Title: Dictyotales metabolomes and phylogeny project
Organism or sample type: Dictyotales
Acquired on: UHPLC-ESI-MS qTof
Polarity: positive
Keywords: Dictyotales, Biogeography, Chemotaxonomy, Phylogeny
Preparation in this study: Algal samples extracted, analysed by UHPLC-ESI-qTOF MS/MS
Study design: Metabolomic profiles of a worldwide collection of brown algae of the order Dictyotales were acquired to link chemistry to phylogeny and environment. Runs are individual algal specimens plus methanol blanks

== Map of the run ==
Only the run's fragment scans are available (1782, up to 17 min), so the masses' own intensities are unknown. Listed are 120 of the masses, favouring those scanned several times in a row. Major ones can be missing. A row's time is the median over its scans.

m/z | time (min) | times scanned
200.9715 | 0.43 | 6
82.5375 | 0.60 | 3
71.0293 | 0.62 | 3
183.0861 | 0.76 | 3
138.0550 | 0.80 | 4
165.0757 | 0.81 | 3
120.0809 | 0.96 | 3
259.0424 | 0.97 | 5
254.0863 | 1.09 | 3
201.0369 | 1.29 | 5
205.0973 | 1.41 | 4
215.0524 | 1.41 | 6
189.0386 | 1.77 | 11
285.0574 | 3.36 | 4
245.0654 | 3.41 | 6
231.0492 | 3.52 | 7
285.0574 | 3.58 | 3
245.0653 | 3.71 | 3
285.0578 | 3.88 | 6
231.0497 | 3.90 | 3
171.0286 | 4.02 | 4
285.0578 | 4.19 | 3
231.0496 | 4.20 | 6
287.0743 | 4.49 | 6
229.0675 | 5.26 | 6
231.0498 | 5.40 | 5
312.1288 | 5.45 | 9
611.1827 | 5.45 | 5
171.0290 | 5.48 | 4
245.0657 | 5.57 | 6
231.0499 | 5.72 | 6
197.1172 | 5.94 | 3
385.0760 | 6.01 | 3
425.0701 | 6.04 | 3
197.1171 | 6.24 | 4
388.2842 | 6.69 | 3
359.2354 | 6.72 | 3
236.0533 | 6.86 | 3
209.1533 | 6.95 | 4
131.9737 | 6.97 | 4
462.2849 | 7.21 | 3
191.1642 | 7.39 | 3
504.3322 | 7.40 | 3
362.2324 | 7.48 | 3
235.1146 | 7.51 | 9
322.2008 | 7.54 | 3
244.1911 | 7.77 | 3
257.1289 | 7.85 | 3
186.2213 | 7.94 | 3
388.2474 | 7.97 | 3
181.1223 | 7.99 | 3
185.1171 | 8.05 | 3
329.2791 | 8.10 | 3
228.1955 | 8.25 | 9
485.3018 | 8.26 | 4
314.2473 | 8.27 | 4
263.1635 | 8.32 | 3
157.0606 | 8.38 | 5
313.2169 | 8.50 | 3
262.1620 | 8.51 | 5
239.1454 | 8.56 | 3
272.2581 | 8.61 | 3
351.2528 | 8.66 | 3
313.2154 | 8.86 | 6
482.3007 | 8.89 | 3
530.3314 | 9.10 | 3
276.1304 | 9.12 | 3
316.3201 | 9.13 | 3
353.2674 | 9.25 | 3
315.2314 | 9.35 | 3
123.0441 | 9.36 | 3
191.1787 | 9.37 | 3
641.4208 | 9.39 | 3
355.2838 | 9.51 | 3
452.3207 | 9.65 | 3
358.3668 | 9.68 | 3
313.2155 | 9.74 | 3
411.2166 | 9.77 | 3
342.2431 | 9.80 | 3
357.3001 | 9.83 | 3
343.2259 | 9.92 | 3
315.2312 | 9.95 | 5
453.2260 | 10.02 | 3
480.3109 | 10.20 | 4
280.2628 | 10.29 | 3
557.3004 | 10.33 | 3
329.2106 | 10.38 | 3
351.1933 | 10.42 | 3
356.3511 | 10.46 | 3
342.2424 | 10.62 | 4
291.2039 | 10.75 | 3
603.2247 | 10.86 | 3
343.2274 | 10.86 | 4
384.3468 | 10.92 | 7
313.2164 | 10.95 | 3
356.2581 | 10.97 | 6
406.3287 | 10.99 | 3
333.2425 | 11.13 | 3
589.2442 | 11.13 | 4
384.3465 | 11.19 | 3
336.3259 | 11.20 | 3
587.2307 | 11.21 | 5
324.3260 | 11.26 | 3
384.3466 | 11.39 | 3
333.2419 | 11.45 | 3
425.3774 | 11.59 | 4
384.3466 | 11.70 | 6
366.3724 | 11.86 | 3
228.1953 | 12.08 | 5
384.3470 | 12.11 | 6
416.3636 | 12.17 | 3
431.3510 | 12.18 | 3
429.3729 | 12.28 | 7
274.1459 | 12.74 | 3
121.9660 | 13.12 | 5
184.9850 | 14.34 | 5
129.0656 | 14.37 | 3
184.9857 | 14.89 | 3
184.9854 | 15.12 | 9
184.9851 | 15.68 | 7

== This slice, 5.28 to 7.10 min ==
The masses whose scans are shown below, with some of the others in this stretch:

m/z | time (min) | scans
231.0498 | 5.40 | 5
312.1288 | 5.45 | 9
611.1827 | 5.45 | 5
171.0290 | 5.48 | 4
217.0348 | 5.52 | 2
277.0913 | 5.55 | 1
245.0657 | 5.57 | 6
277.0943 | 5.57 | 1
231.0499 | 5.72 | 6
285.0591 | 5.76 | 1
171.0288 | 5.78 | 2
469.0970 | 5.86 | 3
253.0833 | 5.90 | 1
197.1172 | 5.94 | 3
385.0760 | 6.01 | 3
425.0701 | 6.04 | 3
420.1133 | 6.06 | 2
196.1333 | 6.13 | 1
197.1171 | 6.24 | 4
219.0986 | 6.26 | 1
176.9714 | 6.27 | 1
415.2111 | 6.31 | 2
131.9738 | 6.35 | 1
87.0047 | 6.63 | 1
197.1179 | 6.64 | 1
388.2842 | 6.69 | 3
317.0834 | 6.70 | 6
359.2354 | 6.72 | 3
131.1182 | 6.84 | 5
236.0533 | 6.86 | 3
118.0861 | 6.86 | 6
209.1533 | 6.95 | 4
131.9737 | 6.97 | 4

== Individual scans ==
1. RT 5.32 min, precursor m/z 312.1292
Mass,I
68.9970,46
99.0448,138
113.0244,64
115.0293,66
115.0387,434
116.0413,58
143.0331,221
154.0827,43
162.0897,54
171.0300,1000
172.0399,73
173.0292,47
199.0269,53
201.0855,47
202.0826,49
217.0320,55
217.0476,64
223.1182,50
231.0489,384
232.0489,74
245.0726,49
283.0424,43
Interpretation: Low-mass fragments fit 115.0387 C5H7O3+, 99.0448 C5H7O2+.

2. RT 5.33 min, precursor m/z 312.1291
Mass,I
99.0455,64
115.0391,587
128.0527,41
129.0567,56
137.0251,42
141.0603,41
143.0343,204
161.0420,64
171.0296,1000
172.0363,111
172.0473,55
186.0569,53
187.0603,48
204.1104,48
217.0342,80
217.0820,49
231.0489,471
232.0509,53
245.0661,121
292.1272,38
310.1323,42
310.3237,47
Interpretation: Best ion formula, uncertain: C11H22NO9+.
Candidates for C11H18O9 [M+NH4]+, with the chance of each:
  COC(=O)C(OC)(OC)C1OC(=O)C(OC)(OC)C1O, p=26%
  not listed, p=74%
Peaks:
  245.0661: C10H13O7+
  231.0489: C9H11O7+
  217.0342: C8H9O7+
  187.0603: C8H11O5+
  171.0296: C7H7O5+
  143.0343: C6H7O4+
  115.0391: C5H7O3+

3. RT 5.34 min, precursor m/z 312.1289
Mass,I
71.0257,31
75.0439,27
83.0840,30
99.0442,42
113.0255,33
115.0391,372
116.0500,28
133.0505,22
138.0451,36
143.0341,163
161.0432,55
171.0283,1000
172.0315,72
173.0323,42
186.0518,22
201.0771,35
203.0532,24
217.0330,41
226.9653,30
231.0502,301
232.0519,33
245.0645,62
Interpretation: Best ion formula, uncertain: C11H22NO9+.
Candidates for C11H18O9 [M+NH4]+, with the chance of each:
  COC(=O)C(OC)(OC)C1OC(=O)C(OC)(OC)C1O, p=26%
  not listed, p=74%
Peaks:
  245.0645: C10H13O7+
  231.0502: C9H11O7+
  217.0330: C8H9O7+
  171.0283: C7H7O5+
  143.0341: C6H7O4+
  115.0391: C5H7O3+
  99.0442: C5H7O2+

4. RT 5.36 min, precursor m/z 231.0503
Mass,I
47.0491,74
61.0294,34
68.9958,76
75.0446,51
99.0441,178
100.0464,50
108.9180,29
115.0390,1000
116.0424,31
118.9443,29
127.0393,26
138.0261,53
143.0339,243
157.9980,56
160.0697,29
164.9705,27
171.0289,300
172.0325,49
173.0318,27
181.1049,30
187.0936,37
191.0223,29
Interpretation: Likely formula C9H10O7 ([M+H]+, ion C9H11O7+).
Candidates for C9H10O7 [M+H]+, with the chance of each:
  dimethyl (2S)-4-methoxy-5-oxo-2H-furan-2,3-dicarboxylate, COC(=O)C1=C(OC)C(=O)OC1C(=O)OC, p=7%
  COC(=O)C1=CC(=O)OC1(OC)C(=O)OC (in silico), p=3%
  not listed, p=90%
Peaks:
  171.0289: C7H7O5+ (C2H4O2 lost)
  143.0339: C6H7O4+ (C3H4O3 lost)
  115.0390: C5H7O3+
  99.0441: C5H7O2+
  75.0446: C3H7O2+
  47.0491: C2H7O+

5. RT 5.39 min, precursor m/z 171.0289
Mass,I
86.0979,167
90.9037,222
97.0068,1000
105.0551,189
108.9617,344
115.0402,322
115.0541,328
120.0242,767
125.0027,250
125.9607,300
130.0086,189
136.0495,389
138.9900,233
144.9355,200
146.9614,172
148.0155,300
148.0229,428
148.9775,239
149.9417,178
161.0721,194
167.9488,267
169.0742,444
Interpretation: Low-mass fragments fit 105.0551 C4H9O3+.

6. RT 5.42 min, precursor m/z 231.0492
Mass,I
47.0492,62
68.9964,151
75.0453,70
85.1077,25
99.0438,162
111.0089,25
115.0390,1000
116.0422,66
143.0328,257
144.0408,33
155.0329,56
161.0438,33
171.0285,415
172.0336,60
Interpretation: Likely formula C9H10O7 ([M+H]+, ion C9H11O7+).
Candidates for C9H10O7 [M+H]+, with the chance of each:
  dimethyl (2S)-4-methoxy-5-oxo-2H-furan-2,3-dicarboxylate, COC(=O)C1=C(OC)C(=O)OC1C(=O)OC, p=7%
  COC(=O)C1=CC(=O)OC1(OC)C(=O)OC (in silico), p=3%
  not listed, p=90%
Peaks:
  171.0285: C7H7O5+ (C2H4O2 lost)
  155.0329: C7H7O4+ (C2H4O3 lost)
  115.0390: C5H7O3+
  99.0438: C5H7O2+
  68.9964: C3HO2+
  47.0492: C2H7O+

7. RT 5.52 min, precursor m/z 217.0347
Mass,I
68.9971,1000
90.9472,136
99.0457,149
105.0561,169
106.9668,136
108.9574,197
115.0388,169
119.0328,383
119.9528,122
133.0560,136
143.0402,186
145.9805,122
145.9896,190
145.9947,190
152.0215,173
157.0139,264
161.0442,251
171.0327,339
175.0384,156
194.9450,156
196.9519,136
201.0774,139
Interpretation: Best ion formula, uncertain: C8H9O7+. This scan alone may not settle the call. Some main peaks are unassigned, so the spectrum may be mixed.

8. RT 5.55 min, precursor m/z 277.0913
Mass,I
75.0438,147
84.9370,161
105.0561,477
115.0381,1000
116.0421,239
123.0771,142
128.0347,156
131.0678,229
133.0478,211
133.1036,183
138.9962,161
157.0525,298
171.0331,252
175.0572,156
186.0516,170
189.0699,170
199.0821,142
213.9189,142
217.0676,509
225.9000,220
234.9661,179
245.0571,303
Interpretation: Best ion formula, uncertain: C11H17O8+. Some main peaks are unassigned, so the spectrum may be mixed.

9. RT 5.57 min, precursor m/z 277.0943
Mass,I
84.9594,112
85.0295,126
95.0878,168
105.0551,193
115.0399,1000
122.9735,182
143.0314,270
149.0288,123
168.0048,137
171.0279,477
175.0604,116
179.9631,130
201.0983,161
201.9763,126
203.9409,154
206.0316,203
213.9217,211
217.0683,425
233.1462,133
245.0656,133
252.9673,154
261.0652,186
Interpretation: Low-mass fragments fit 115.0399 C5H7O3+, 105.0551 C4H9O3+.

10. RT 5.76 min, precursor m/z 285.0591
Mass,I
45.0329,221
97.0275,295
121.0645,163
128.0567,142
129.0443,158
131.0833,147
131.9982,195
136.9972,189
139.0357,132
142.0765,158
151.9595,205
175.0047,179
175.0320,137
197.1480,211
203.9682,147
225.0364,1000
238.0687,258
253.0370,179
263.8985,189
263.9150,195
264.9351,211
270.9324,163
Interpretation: Low-mass fragments fit 129.0443 C8H5N2+, 45.0329 C2H5O+.

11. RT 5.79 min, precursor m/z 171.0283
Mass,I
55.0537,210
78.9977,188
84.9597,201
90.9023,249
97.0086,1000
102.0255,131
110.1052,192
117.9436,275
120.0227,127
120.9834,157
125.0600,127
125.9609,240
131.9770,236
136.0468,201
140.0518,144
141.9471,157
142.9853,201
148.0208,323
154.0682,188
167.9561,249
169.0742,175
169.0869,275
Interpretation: Best ion formula, uncertain: C7H7O5+. The call may need more than this one scan. Some main peaks are unassigned, so the spectrum may be mixed.

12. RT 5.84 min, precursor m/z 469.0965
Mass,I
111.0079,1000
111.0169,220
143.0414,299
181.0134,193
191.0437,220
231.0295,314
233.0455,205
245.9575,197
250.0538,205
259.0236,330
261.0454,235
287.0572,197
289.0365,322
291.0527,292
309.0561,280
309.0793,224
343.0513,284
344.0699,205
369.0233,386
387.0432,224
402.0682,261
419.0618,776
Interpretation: Low-mass fragments fit 111.0079 C5H3O3+.

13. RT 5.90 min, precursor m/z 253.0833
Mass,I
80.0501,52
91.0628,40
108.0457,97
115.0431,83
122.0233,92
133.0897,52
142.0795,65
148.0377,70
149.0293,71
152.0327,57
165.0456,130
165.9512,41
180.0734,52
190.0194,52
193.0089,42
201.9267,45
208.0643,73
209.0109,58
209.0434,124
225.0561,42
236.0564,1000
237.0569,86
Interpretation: Losses from the precursor: NH3 to 236.0564. Low-mass fragments fit 80.0501 C5H6N+.

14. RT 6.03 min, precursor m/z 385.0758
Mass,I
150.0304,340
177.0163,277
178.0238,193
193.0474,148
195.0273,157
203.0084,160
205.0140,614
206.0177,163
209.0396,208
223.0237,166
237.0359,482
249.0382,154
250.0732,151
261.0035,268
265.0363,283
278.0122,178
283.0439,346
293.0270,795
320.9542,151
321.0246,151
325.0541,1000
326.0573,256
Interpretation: Losses from the precursor: C2H4O2 to 325.0541, C6H10O5 to 223.0237, C6H12O6 to 205.0140.

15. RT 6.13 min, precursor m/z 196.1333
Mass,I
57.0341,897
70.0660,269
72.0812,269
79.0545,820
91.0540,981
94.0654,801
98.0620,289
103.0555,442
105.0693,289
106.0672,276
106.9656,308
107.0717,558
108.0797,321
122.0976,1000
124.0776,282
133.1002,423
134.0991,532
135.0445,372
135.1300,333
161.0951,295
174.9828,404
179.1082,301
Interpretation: Composition C11H18NO2+; not identified further.

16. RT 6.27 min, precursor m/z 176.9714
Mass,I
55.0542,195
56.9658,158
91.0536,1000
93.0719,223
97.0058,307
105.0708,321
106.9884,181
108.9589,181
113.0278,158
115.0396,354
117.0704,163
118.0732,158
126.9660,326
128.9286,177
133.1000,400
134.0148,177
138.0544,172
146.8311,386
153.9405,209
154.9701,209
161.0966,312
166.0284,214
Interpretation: Losses from the precursor: HPO3 to 97.0058.

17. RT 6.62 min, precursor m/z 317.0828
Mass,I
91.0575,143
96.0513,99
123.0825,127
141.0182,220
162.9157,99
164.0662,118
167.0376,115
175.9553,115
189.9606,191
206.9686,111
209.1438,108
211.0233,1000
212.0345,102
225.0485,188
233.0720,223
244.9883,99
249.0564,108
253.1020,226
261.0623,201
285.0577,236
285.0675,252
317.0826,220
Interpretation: Losses from the precursor: CH4O to 285.0577.

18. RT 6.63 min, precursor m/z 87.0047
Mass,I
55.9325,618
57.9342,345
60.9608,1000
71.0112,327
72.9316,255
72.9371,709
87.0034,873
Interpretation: Reads as inorganic or metal-containing ion.

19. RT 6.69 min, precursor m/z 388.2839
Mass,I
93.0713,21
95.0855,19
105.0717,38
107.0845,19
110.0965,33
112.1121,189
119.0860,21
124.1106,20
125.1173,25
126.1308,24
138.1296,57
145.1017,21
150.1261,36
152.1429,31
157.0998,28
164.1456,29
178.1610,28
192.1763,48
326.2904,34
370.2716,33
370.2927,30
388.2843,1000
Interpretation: Best ion formula, uncertain: C24H38NO3+. This scan alone may not settle the call.

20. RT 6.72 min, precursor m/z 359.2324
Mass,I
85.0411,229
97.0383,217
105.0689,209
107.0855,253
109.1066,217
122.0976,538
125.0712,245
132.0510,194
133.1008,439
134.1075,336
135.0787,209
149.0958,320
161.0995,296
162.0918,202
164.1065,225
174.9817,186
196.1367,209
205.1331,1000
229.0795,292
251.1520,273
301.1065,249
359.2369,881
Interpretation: Low-mass fragments fit 133.1008 C10H13+, 125.0712 C6H9N2O+, 107.0855 C8H11+.

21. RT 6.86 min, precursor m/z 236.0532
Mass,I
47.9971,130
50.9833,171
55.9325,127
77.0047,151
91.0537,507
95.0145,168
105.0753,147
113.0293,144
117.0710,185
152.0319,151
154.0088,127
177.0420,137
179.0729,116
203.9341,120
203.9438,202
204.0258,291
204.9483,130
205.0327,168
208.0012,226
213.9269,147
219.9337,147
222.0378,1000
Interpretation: Low-mass fragments fit 91.0537 C7H7+. Commonly read as 91.0537 (benzyl or tropylium), though other structures fit.

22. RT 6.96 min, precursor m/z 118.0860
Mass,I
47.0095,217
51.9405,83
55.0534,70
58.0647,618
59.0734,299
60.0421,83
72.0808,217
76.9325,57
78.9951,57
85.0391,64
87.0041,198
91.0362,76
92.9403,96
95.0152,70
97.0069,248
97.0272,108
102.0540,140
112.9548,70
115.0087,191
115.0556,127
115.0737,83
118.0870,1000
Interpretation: Composition C5H12NO2+; not identified further.

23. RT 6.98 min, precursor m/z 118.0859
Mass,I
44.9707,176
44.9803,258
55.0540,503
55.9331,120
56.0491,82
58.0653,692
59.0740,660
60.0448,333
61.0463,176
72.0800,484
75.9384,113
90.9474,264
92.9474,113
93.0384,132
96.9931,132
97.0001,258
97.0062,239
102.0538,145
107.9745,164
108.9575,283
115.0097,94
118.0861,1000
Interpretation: Composition C5H12NO2+; not identified further.

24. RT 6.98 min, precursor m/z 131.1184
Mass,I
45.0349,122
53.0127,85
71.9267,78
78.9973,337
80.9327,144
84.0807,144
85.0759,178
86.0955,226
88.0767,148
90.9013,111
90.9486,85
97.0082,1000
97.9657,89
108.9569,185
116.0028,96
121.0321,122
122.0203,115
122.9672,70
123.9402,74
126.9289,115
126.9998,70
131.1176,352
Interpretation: Composition C6H15N2O+; not identified further. This scan alone may not settle the call. Some main peaks are unassigned, so the spectrum may be mixed.

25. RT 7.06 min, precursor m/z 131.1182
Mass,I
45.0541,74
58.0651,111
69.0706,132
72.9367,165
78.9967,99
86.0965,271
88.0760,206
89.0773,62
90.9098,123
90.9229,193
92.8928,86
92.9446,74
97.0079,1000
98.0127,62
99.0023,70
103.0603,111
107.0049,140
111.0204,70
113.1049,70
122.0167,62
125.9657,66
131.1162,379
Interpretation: Composition C6H15N2O+; not identified further. This scan alone may not settle the call. Some main peaks are unassigned, so the spectrum may be mixed.

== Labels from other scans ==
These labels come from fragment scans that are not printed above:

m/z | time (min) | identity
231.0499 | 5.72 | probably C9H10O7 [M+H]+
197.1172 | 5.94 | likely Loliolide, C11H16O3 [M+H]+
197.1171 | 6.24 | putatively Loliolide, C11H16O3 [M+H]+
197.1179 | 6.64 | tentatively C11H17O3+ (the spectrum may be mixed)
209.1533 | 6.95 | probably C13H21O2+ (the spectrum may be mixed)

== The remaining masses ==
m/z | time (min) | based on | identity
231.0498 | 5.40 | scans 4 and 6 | probably C9H10O7 [M+H]+
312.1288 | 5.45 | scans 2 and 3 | tentatively C11H22NO9+
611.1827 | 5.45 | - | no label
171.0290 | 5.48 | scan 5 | no label
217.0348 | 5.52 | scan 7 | tentatively C8H9O7+ (the spectrum may be mixed)
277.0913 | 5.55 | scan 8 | tentatively C11H17O8+ (the spectrum may be mixed)
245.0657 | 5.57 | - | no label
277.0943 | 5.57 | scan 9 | no label
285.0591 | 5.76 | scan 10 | no label
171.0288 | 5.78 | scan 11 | tentatively C7H7O5+ (the spectrum may be mixed)
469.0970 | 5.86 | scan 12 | no label
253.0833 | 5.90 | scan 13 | no label
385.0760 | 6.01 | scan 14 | no label
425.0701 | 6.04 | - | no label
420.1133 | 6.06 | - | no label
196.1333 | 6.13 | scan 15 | probably C11H18NO2+
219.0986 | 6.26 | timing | probably [M+Na]+ of the molecule that gives 197.1171 (putatively Loliolide)
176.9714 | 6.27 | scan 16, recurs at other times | no label (perhaps background, or a peak's tail)
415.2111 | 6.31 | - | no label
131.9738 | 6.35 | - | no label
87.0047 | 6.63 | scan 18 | probably an inorganic or metal-containing ion
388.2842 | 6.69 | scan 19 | tentatively C24H38NO3+
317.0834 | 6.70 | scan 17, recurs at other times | no label (perhaps background, or a peak's tail)
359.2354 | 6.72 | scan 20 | no label
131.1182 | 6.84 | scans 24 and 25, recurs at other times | probably C6H15N2O+ (the spectrum may be mixed) (perhaps background, or a peak's tail)
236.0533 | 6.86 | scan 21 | no label
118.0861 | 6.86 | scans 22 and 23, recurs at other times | probably C5H12NO2+ (perhaps background, or a peak's tail)
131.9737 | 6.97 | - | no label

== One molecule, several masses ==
- At 6.24 min, 2 masses probably come from one molecule, putatively Loliolide (C11H16O3): 197.1171 [M+H]+ and 219.0986 [M+Na]+.